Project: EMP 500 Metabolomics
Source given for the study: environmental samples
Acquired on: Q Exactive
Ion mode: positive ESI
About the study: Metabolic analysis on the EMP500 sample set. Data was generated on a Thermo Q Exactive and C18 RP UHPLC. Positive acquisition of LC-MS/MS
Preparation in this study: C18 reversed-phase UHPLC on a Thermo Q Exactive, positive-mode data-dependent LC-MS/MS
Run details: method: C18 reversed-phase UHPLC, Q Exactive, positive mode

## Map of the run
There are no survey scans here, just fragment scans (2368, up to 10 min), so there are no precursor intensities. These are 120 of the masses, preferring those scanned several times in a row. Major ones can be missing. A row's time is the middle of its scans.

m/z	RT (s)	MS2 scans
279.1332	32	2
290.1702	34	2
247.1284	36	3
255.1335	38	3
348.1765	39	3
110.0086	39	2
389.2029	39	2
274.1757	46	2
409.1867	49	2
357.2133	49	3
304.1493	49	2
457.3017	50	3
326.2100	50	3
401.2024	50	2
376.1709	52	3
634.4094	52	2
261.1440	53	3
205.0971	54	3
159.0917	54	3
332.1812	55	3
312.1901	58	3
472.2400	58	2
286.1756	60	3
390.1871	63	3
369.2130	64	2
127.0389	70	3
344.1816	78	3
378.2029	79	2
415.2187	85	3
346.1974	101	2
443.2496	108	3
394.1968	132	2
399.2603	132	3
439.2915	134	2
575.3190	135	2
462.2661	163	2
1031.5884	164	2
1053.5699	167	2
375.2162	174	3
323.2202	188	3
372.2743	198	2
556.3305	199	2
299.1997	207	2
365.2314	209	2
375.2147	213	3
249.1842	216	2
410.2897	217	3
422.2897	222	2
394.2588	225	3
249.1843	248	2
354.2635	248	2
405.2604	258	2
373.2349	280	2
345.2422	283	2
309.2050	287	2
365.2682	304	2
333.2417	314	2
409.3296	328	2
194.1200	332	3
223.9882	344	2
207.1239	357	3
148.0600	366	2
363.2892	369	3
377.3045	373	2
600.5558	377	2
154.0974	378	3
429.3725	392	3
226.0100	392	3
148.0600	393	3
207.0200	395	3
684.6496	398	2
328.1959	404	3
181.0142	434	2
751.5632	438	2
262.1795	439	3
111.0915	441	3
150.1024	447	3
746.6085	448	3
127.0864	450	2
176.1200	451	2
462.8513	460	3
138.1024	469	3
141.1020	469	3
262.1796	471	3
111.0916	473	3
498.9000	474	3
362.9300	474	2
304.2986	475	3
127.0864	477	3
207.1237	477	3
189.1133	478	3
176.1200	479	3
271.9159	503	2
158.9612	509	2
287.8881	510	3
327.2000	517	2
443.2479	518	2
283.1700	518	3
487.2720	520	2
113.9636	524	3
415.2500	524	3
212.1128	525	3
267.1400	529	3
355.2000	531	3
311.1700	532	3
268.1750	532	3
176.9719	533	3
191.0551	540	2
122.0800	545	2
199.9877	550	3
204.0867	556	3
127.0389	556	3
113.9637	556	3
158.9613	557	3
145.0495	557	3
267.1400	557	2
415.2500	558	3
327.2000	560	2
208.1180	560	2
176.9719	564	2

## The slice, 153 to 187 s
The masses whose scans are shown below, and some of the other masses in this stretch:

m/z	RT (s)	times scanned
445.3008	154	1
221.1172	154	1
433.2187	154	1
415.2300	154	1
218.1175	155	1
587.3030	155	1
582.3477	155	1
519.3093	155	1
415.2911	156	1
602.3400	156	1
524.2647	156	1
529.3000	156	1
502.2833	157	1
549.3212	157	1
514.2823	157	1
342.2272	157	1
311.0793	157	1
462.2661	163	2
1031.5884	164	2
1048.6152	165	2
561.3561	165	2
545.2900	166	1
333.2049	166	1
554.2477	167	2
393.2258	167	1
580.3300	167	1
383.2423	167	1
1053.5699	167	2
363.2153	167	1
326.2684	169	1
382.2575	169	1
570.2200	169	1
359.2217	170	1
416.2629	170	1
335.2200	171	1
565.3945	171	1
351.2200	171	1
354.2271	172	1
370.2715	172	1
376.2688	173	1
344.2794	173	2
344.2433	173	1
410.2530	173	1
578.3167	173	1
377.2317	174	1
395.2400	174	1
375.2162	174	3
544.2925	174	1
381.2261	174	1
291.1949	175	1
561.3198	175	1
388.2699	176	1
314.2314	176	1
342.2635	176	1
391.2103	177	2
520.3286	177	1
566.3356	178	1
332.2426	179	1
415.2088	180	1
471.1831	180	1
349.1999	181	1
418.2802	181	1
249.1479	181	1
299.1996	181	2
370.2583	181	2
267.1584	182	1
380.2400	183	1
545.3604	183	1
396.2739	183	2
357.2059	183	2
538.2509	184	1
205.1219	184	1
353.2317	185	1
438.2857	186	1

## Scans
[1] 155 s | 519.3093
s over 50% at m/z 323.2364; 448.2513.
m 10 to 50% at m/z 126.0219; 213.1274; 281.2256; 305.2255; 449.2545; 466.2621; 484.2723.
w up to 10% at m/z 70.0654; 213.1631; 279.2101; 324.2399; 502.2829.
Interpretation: Likely CC(CC(=O)NCCS(=O)(=O)O)C1CCC2C3C(O)CC4CC(O)CCC4(C)C3CC(O)C12C or a close isomer (C25H43NO7S, [M+NH4]+). Likely class: Steroids and steroid derivatives.
Possible structures for C25H43NO7S [M+NH4]+ (probability):
  CC(CC(=O)NCCS(=O)(=O)O)C1CCC2C3C(O)CC4CC(O)CCC4(C)C3CC(O)C12C (13%)
  something else (87%)
Fragment ions:
  502.2829 = C25H44NO7S+ (NH3 lost)
  484.2723 = C25H42NO6S+ (H2O + NH3 lost)
  466.2621 = C25H40NO5S+ (2 H2O + NH3 lost)
  448.2513 = C25H38NO4S+
  281.2256 = C21H29+
  213.1631 = C16H21+
  213.1274 = C15H17O+
  126.0219 = C2H8NO3S+
  70.0654 = C4H8N+

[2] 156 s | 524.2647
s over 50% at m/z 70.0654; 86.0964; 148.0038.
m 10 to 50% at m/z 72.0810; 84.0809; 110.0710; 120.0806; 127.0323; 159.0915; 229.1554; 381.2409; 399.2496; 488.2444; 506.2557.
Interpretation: Elutes with scan 1, and the two masses fit one molecule, C25H43NO7S, as [M+NH4]+ there and [M+Na]+ here. Likely CC(CC(=O)NCCS(=O)(=O)O)C1CCC2C3C(O)CC4CC(O)CCC4(C)C3CC(O)C12C or a close isomer (C25H43NO7S, [M+Na]+). Another ion of the same compound would help confirm this.
Fragment ions:
  506.2557 = C25H41NNaO6S+ (H2O lost)
  399.2496 = C23H36NaO4+ (C2H7NO3S lost)
  229.1554 = C14H22NaO+
  120.0806 = C8H10N+
  86.0964 = C5H12N+
  84.0809 = C5H10N+
  72.0810 = C4H10N+
  70.0654 = C4H8N+

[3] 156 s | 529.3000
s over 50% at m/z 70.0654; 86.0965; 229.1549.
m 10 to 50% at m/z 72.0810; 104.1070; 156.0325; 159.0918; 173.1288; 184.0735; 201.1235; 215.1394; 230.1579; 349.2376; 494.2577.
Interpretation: Precursor loses C6H12O6 to 349.2376. Low-mass fragments fit 159.0918 C10H11N2+, 104.1070 C5H14NO+, 86.0965 C5H12N+, 72.0810 C4H10N+, 70.0654 C4H8N+.

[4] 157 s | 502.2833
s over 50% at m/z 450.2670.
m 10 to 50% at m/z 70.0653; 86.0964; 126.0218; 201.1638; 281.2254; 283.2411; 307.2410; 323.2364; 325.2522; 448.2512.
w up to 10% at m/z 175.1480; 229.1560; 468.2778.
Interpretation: Comes out with scan 1, and the two masses fit one molecule, C25H43NO7S, as [M+NH4]+ there and [M+H]+ here. The ion is then C25H44NO7S+.
Fragment ions:
  448.2512 = C25H38NO4S+ (3 H2O lost)
  325.2522 = C23H33O+
  323.2364 = C23H31O+
  307.2410 = C23H31+
  283.2411 = C21H31+
  201.1638 = C15H21+
  175.1480 = C13H19+
  126.0218 = C2H8NO3S+
  86.0964 = C5H12N+
  70.0653 = C4H8N+

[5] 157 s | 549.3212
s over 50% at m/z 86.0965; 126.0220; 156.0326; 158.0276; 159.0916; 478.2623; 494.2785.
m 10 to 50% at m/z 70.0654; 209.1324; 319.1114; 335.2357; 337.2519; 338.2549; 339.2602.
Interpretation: Likely formula C26H45NO8S ([M+NH4]+, ion C26H49N2O8S+).
Fragment ions:
  494.2785 = C23H44NO8S+ (C3H5N lost)
  478.2623 = C26H40NO5S+
  338.2549 = C16H36NO6+
  159.0916 = C10H11N2+
  158.0276 = C6H8NO2S+
  156.0326 = C3H10NO4S+
  126.0220 = C2H8NO3S+
  86.0965 = C5H12N+
  70.0654 = C4H8N+

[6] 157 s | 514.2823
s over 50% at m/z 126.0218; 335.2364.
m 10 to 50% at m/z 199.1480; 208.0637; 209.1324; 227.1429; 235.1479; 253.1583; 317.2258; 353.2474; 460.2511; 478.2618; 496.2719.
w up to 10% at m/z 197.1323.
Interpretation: Tentatively 7-oxo-taurodeoxycholate, CC(CCC(=O)NCCS(=O)(=O)O)C1CCC2C3C(=O)CC4CC(O)CCC4(C)C3CC(O)C12C (C26H43NO7S, [M+H]+). Likely class: Steroids and steroid derivatives.
Possible structures for C26H43NO7S [M+H]+ (probability):
  7-oxo-taurodeoxycholate, CC(CCC(=O)NCCS(=O)(=O)O)C1CCC2C3C(=O)CC4CC(O)CCC4(C)C3CC(O)C12C (54%)
  something else (46%)
Fragment ions:
  496.2719 = C26H42NO6S+ (H2O lost)
  478.2618 = C26H40NO5S+ (2 H2O lost)
  460.2511 = C26H38NO4S+ (3 H2O lost)
  353.2474 = C24H33O2+
  335.2364 = C24H31O+
  317.2258 = C24H29+
  253.1583 = C18H21O+
  235.1479 = C18H19+
  227.1429 = C16H19O+
  209.1324 = C16H17+
  208.0637 = C7H14NO4S+
  199.1480 = C15H19+
  197.1323 = C15H17+
  126.0218 = C2H8NO3S+

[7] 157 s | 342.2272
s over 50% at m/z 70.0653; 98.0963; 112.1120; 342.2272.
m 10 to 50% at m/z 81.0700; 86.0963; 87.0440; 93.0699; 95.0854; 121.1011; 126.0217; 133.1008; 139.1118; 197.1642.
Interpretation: Tentative composition C18H32NO5+. This scan alone may not settle the call.
Fragment ions:
  342.2272 = precursor
  139.1118 = C9H15O+
  133.1008 = C10H13+
  121.1011 = C9H13+
  112.1120 = C7H14N+
  98.0963 = C6H12N+
  95.0854 = C7H11+
  93.0699 = C7H9+
  87.0440 = C4H7O2+
  86.0963 = C5H12N+
  81.0700 = C6H9+
  70.0653 = C4H8N+

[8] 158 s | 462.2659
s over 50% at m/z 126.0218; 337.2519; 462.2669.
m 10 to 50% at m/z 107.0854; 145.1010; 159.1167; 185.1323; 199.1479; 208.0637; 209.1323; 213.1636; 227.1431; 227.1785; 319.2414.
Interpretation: Tentative composition C26H40NO4S+.
Fragment ions:
  462.2669 = precursor
  337.2519 = C24H33O+ (C2H7NO3S lost)
  319.2414 = C24H31+
  227.1785 = C17H23+
  227.1431 = C16H19O+
  213.1636 = C16H21+
  209.1323 = C16H17+
  208.0637 = C7H14NO4S+
  199.1479 = C15H19+
  185.1323 = C14H17+
  159.1167 = C12H15+
  145.1010 = C11H13+
  126.0218 = C2H8NO3S+
  107.0854 = C8H11+

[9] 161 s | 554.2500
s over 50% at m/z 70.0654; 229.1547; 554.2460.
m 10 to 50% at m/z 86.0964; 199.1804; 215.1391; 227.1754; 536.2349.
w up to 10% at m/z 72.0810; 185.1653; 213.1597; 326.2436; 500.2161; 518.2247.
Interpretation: Low-mass fragments fit 86.0964 C5H12N+, 72.0810 C4H10N+, 70.0654 C4H8N+.

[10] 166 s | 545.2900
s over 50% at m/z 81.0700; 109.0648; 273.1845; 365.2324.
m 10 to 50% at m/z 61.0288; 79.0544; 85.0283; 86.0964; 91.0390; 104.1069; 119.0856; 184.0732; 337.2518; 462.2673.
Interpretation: Low-mass fragments fit 119.0856 C9H11+, 109.0648 C7H9O+, 104.1069 C5H14NO+, 91.0390 C3H7O3+, 86.0964 C5H12N+, 85.0283 C4H5O2+, 81.0700 C6H9+, 79.0544 C6H7+, 61.0288 C2H5O2+.

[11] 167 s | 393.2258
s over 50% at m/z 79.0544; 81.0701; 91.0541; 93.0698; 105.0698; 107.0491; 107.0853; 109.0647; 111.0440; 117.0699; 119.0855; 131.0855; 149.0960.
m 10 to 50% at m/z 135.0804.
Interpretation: Low-mass fragments fit 149.0960 C10H13O+, 135.0804 C9H11O+, 131.0855 C10H11+, 119.0855 C9H11+, 117.0699 C9H9+, 111.0440 C6H7O2+, 109.0647 C7H9O+, 107.0853 C8H11+, 107.0491 C7H7O+, 105.0698 C8H9+, 93.0698 C7H9+, 91.0541 C7H7+, 81.0701 C6H9+, 79.0544 C6H7+.

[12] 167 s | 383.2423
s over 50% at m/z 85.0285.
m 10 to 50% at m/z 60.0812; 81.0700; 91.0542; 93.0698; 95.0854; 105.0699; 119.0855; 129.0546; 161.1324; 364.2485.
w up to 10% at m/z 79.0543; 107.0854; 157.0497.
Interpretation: Tentative composition C21H35O6+.
Fragment ions:
  161.1324 = C12H17+
  157.0497 = C7H9O4+
  129.0546 = C6H9O3+
  119.0855 = C9H11+
  107.0854 = C8H11+
  105.0699 = C8H9+
  95.0854 = C7H11+
  93.0698 = C7H9+
  91.0542 = C7H7+
  85.0285 = C4H5O2+
  81.0700 = C6H9+
  79.0543 = C6H7+

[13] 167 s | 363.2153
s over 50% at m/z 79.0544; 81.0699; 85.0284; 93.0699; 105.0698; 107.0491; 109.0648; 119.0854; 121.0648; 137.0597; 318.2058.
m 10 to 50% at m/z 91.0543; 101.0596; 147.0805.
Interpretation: Low-mass fragments fit 121.0648 C8H9O+, 119.0854 C9H11+, 109.0648 C7H9O+, 107.0491 C7H7O+, 105.0698 C8H9+, 101.0596 C5H9O2+, 93.0699 C7H9+, 91.0543 C7H7+, 85.0284 C4H5O2+, 81.0699 C6H9+, 79.0544 C6H7+.

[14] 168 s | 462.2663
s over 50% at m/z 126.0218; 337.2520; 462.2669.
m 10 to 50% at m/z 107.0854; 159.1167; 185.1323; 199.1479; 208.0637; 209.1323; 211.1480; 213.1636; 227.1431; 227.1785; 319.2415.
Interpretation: Tentative composition C26H40NO4S+.
Fragment ions:
  462.2669 = precursor
  337.2520 = C24H33O+ (C2H7NO3S lost)
  319.2415 = C24H31+
  227.1785 = C17H23+
  227.1431 = C16H19O+
  213.1636 = C16H21+
  211.1480 = C16H19+
  209.1323 = C16H17+
  208.0637 = C7H14NO4S+
  199.1479 = C15H19+
  185.1323 = C14H17+
  159.1167 = C12H15+
  126.0218 = C2H8NO3S+
  107.0854 = C8H11+

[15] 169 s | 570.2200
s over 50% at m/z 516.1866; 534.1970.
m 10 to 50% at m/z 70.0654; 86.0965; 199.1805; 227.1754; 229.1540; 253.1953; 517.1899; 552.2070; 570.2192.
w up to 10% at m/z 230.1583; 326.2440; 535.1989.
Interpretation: Low-mass fragments fit 86.0965 C5H12N+, 70.0654 C4H8N+.

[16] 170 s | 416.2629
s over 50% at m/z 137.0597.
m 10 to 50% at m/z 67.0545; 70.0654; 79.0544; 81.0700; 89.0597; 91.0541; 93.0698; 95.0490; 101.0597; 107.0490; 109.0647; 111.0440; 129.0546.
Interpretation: Tentative composition C21H38NO7+.
Fragment ions:
  137.0597 = C8H9O2+
  129.0546 = C6H9O3+
  111.0440 = C6H7O2+
  109.0647 = C7H9O+
  107.0490 = C7H7O+
  101.0597 = C5H9O2+
  95.0490 = C6H7O+
  93.0698 = C7H9+
  91.0541 = C7H7+
  89.0597 = C4H9O2+
  81.0700 = C6H9+
  79.0544 = C6H7+
  67.0545 = C5H7+

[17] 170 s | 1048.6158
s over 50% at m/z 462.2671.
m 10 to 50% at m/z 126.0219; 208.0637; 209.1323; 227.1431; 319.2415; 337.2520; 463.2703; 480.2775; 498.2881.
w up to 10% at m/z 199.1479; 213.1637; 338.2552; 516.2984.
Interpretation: Ion formula C52H94N3O14S2+; adduct and structure open. Another ion of the same compound would help confirm this.
Fragment ions:
  227.1431 = C16H19O+
  213.1637 = C16H21+
  208.0637 = C7H14NO4S+
  199.1479 = C15H19+
  126.0219 = C2H8NO3S+

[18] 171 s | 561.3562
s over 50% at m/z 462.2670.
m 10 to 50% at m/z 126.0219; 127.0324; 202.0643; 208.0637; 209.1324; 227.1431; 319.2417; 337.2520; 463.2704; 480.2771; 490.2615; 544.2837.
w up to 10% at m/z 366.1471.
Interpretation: Likely formula C28H49NO7S ([M+NH4]+, ion C28H53N2O7S+).
Fragment ions:
  480.2771 = C26H42NO5S+
  462.2670 = C26H40NO4S+
  337.2520 = C16H37N2O3S+
  319.2417 = C16H35N2O2S+
  227.1431 = C16H19O+
  208.0637 = C7H14NO4S+
  202.0643 = C15H8N+
  127.0324 = C5H7N2S+
  126.0219 = C2H8NO3S+

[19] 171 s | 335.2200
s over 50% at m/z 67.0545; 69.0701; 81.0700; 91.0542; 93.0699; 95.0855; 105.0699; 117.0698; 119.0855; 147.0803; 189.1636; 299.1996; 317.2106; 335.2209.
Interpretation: Precursor loses H2O to 317.2106, 2 H2O to 299.1996, C6H10O4 to 189.1636. Low-mass fragments fit 119.0855 C9H11+, 117.0698 C9H9+, 105.0699 C8H9+, 95.0855 C7H11+, 93.0699 C7H9+, 91.0542 C7H7+, 81.0700 C6H9+, 69.0701 C5H9+, 67.0545 C5H7+.

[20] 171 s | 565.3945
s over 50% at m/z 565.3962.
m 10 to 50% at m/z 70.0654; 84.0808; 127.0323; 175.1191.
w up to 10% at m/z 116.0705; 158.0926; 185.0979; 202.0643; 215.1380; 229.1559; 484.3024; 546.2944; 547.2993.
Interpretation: Likely formula C30H52N4O6 ([M+H]+, ion C30H53N4O6+).
Fragment ions:
  565.3962 = precursor
  215.1380 = C10H19N2O3+
  202.0643 = C15H8N+
  175.1191 = C6H15N4O2+
  158.0926 = C6H12N3O2+
  116.0705 = C5H10NO2+
  84.0808 = C5H10N+
  70.0654 = C4H8N+

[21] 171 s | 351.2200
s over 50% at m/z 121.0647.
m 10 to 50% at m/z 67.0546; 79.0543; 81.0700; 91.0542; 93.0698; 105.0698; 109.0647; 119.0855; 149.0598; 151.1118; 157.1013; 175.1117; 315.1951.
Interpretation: Tentative composition C16H32NO7+. The selected precursor is its M+1 isotope peak.

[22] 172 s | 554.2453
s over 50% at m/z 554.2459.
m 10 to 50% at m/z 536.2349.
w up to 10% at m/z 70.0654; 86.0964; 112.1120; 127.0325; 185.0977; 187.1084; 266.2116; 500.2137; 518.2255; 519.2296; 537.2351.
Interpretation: Precursor loses H2O to 536.2349, 2 H2O to 518.2255, 3 H2O to 500.2137. Low-mass fragments fit 112.1120 C7H14N+, 86.0964 C5H12N+, 70.0654 C4H8N+.

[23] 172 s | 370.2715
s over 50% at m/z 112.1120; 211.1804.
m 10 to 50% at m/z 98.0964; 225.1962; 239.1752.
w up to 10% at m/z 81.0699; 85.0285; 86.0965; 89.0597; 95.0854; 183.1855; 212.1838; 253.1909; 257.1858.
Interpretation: Likely formula C19H35N3O4 ([M+H]+, ion C19H36N3O4+).
Fragment ions:
  253.1909 = C14H25N2O2+ (C5H11NO2 lost)
  239.1752 = C13H23N2O2+ (C6H13NO2 lost)
  225.1962 = C13H25N2O+ (C6H11NO3 lost)
  211.1804 = C12H23N2O+ (C7H13NO3 lost)
  183.1855 = C11H23N2+ (C8H13NO4 lost)
  112.1120 = C7H14N+
  98.0964 = C6H12N+
  95.0854 = C7H11+
  86.0965 = C5H12N+
  85.0285 = C4H5O2+
  81.0699 = C6H9+

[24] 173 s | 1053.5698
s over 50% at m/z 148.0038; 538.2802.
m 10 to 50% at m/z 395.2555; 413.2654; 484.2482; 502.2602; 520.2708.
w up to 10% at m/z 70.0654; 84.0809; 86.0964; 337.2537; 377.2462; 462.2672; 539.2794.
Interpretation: Ion formula C52H90N2NaO14S2+; adduct and structure open.
Fragment ions:
  86.0964 = C5H12N+
  84.0809 = C5H10N+
  70.0654 = C4H8N+

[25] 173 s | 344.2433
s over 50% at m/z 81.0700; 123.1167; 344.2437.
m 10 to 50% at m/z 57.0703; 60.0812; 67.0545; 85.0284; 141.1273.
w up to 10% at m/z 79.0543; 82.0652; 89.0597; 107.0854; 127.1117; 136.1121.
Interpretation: Likely formula C18H33NO5 ([M+H]+, ion C18H34NO5+).
Fragment ions:
  344.2437 = precursor
  141.1273 = C9H17O+
  136.1121 = C9H14N+
  127.1117 = C8H15O+
  123.1167 = C9H15+
  107.0854 = C8H11+
  85.0284 = C4H5O2+
  82.0652 = C5H8N+
  81.0700 = C6H9+
  79.0543 = C6H7+
  67.0545 = C5H7+
  60.0812 = C3H10N+
  57.0703 = C4H9+

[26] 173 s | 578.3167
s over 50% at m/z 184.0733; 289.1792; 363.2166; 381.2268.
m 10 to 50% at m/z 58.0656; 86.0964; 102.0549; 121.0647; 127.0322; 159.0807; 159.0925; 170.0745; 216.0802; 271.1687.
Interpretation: Low-mass fragments fit 121.0647 C8H9O+, 102.0549 C4H8NO2+, 86.0964 C5H12N+, 58.0656 C3H8N+.

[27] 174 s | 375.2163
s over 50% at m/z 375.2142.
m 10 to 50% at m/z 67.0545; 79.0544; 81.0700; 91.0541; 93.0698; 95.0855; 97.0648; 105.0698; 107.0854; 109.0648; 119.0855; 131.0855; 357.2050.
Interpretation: Ion formula C22H31O5+; adduct and structure open.
Fragment ions:
  375.2142 = precursor
  357.2050 = C22H29O4+ (H2O lost)
  131.0855 = C10H11+
  119.0855 = C9H11+
  109.0648 = C7H9O+
  107.0854 = C8H11+
  105.0698 = C8H9+
  97.0648 = C6H9O+
  95.0855 = C7H11+
  93.0698 = C7H9+
  91.0541 = C7H7+
  81.0700 = C6H9+
  79.0544 = C6H7+
  67.0545 = C5H7+

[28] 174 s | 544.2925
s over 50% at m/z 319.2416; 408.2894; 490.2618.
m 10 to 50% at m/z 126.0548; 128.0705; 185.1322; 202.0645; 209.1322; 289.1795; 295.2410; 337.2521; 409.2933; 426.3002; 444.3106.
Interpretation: Tentative composition C27H46NO8S+.
Fragment ions:
  490.2618 = C27H40NO5S+ (3 H2O lost)
  444.3106 = C27H42NO4+
  337.2521 = C24H33O+
  319.2416 = C24H31+
  295.2410 = C22H31+
  289.1795 = C18H25O3+
  209.1322 = C16H17+
  202.0645 = C15H8N+
  185.1322 = C14H17+
  128.0705 = C6H10NO2+
  126.0548 = C6H8NO2+

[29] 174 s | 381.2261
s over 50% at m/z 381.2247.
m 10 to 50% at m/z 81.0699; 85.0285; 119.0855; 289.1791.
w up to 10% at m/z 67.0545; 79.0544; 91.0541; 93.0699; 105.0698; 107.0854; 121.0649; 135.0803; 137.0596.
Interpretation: Tentative composition C21H33O6+.
Fragment ions:
  381.2247 = precursor
  289.1791 = C18H25O3+ (C3H8O3 lost)
  137.0596 = C8H9O2+
  135.0803 = C9H11O+
  121.0649 = C8H9O+
  119.0855 = C9H11+
  107.0854 = C8H11+
  105.0698 = C8H9+
  93.0699 = C7H9+
  91.0541 = C7H7+
  85.0285 = C4H5O2+
  81.0699 = C6H9+
  79.0544 = C6H7+
  67.0545 = C5H7+

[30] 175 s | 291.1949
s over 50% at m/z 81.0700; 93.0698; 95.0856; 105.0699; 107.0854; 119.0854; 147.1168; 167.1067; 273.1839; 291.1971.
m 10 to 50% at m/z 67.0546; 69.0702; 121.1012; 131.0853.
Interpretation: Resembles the [M+H-H2O]+ spectrum of FA 18:4;O (m/z 275.2006); the precursor differs by +O. (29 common, 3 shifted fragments) That gives C18H27O3+. Probably an extra oxygen (hydroxylated or oxidized form); the site is not known. Treat the relationship as a lead only.
Fragment ions:
  291.1971 = precursor
  273.1839 = C18H25O2+ (H2O lost)
  147.1168 = C11H15+ (C7H12O3 lost)
  131.0853 = C10H11+ (C8H16O3 lost)
  121.1012 = C9H13+ (C9H14O3 lost)
  119.0854 = C9H11+ (C9H16O3 lost)
  107.0854 = C8H11+ (C10H16O3 lost)
  105.0699 = C8H9+ (C10H18O3 lost)
  95.0856 = C7H11+ (C11H16O3 lost)
  93.0698 = C7H9+ (C11H18O3 lost)
  81.0700 = C6H9+
  69.0702 = C5H9+
  67.0546 = C5H7+

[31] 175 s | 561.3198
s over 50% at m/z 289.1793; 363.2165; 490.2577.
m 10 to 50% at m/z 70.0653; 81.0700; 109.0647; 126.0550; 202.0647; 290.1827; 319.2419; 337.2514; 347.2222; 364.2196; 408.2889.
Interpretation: Tentative composition C27H49N2O8S+. Another ion of the same compound would help confirm this.
Fragment ions:
  490.2577 = C24H42O8S+•
  363.2165 = C21H31O5+
  347.2222 = C21H31O4+
  289.1793 = C18H25O3+
  202.0647 = C15H8N+
  126.0550 = C6H8NO2+
  109.0647 = C7H9O+
  81.0700 = C6H9+
  70.0653 = C4H8N+

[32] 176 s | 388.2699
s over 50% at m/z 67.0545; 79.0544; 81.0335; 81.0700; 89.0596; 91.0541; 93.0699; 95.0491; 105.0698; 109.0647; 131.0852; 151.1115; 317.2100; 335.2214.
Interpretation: Likely formula C20H34O6 ([M+NH4]+, ion C20H38NO6+).
Fragment ions:
  335.2214 = C20H31O4+ (2 H2O + NH3 lost)
  317.2100 = C20H29O3+
  151.1115 = C10H15O+
  131.0852 = C10H11+
  109.0647 = C7H9O+
  105.0698 = C8H9+
  95.0491 = C6H7O+
  93.0699 = C7H9+
  91.0541 = C7H7+
  89.0596 = C4H9O2+
  81.0700 = C6H9+
  81.0335 = C5H5O+
  79.0544 = C6H7+
  67.0545 = C5H7+

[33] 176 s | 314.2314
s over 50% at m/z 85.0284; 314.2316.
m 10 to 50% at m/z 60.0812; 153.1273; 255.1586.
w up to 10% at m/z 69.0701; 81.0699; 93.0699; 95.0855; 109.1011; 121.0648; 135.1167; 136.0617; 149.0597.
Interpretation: acylcarnitine; CAR 10:1; C17H31NO4; [M+H]+.
Fragment ions:
  314.2316 = precursor
  255.1586 = C14H23O4+ (C3H9N lost)
  153.1273 = C10H17O+ (C7H15NO3 lost)
  149.0597 = C9H9O2+
  135.1167 = C10H15+ (C7H17NO4 lost)
  121.0648 = C8H9O+
  109.1011 = C8H13+
  95.0855 = C7H11+
  93.0699 = C7H9+
  85.0284 = C4H5O2+
  81.0699 = C6H9+
  69.0701 = C5H9+
  60.0812 = C3H10N+

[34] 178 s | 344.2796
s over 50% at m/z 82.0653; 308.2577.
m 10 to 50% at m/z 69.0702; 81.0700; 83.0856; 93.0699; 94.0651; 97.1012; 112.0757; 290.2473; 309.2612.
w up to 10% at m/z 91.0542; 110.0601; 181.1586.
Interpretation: Ion formula C19H38NO4+; adduct and structure open.
Fragment ions:
  308.2577 = C19H34NO2+ (2 H2O lost)
  290.2473 = C19H32NO+ (3 H2O lost)
  181.1586 = C12H21O+ (C7H17NO3 lost)
  112.0757 = C6H10NO+
  110.0601 = C6H8NO+
  97.1012 = C7H13+
  94.0651 = C6H8N+
  93.0699 = C7H9+
  91.0542 = C7H7+
  83.0856 = C6H11+
  82.0653 = C5H8N+
  81.0700 = C6H9+
  69.0702 = C5H9+

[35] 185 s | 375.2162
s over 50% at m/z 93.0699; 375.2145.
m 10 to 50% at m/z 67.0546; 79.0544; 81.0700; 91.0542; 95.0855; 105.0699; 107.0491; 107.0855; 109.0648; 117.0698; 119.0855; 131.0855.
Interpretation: Ion formula C22H31O5+; adduct and structure open.
Fragment ions:
  375.2145 = precursor
  131.0855 = C10H11+
  119.0855 = C9H11+
  117.0698 = C9H9+
  109.0648 = C7H9O+
  107.0855 = C8H11+
  107.0491 = C7H7O+
  105.0699 = C8H9+
  95.0855 = C7H11+
  93.0699 = C7H9+
  91.0542 = C7H7+
  81.0700 = C6H9+
  79.0544 = C6H7+
  67.0546 = C5H7+

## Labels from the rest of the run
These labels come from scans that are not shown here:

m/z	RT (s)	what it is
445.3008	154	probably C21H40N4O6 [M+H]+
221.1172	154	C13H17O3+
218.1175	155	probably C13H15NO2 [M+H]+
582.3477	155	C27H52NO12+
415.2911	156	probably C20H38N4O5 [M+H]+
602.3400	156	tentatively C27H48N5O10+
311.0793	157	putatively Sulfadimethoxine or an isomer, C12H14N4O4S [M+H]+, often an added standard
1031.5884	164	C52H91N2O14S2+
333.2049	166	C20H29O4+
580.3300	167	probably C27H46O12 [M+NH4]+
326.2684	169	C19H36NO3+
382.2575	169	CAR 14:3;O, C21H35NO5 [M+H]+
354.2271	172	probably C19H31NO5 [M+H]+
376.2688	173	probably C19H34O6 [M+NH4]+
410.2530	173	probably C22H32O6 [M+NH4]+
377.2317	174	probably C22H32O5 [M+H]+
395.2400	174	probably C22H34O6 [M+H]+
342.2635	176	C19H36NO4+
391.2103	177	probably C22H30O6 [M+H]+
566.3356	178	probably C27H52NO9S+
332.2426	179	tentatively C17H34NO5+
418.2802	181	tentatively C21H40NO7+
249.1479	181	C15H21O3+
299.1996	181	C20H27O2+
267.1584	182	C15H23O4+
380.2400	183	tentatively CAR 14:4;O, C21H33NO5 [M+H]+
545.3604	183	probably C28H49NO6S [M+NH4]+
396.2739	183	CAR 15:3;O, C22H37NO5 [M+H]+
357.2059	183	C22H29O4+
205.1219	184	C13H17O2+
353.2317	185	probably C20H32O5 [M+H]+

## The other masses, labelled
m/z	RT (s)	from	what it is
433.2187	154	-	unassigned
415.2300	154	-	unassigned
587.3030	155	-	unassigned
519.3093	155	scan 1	likely CC(CC(=O)NCCS(=O)(=O)O)C1CCC2C3C(O)CC4CC(O)CCC4(C)C3CC(O)C12C or an isomer, C25H43NO7S [M+NH4]+
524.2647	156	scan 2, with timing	probably [M+Na]+ of the molecule that gives 519.3093 (C25H43NO7S)
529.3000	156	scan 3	unassigned
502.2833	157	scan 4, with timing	probably [M+H]+ of the molecule that gives 519.3093 (C25H43NO7S)
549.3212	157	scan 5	probably C26H45NO8S [M+NH4]+
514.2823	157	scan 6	tentatively 7-oxo-taurodeoxycholate, C26H43NO7S [M+H]+
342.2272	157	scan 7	tentatively C18H32NO5+
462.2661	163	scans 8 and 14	tentatively C26H40NO4S+
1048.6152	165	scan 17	probably C52H94N3O14S2+
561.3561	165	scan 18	probably C28H49NO7S [M+NH4]+
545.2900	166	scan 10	unassigned
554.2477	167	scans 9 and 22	unassigned
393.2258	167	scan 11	unassigned
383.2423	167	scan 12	tentatively C21H35O6+
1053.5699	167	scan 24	C52H90N2NaO14S2+
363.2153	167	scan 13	unassigned
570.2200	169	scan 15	unassigned
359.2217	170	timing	probably [M+H-H2O]+ of the molecule that gives 377.2317 (C22H32O5)
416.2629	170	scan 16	tentatively C21H38NO7+
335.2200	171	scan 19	unassigned
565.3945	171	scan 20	probably C30H52N4O6 [M+H]+
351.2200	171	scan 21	perhaps an isotope peak of C16H32NO7+
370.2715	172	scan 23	probably C19H35N3O4 [M+H]+
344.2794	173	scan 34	C19H38NO4+
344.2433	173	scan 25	probably C18H33NO5 [M+H]+
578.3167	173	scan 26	unassigned
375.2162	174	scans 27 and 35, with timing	probably [M+H-H2O]+ of the molecule that gives 410.2530 (C22H32O6)
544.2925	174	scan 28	tentatively C27H46NO8S+
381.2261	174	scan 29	tentatively C21H33O6+
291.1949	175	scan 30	C18H27O3+
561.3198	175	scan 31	tentatively C27H49N2O8S+
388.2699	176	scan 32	probably C20H34O6 [M+NH4]+
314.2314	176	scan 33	CAR 10:1, C17H31NO4 [M+H]+
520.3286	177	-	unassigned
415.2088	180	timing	probably [M+2Na-H]+ of the molecule that gives 388.2699 (C20H34O6)
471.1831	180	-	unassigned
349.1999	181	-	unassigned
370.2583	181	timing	probably [M+NH4]+ of the molecule that gives 353.2317 (C20H32O5)
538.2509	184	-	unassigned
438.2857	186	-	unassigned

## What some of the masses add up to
- At 155 s, 3 masses probably come from one molecule, likely CC(CC(=O)NCCS(=O)(=O)O)C1CCC2C3C(O)CC4CC(O)CCC4(C)C3CC(O)C12C or an isomer (C25H43NO7S): 519.3093 [M+NH4]+, 502.2833 [M+H]+ and 524.2647 [M+Na]+.
- At 173 s, 2 masses probably come from one molecule, C22H32O6: 410.2530 [M+NH4]+ and 375.2162 [M+H-H2O]+.
- At 174 s, 2 masses probably come from one molecule, C22H32O5: 377.2317 [M+H]+ and 359.2217 [M+H-H2O]+.
- At 176 s, 2 masses probably come from one molecule, C20H34O6: 388.2699 [M+NH4]+ and 415.2088 [M+2Na-H]+.
- At 185 s, 2 masses probably come from one molecule, C20H32O5: 353.2317 [M+H]+ and 370.2583 [M+NH4]+.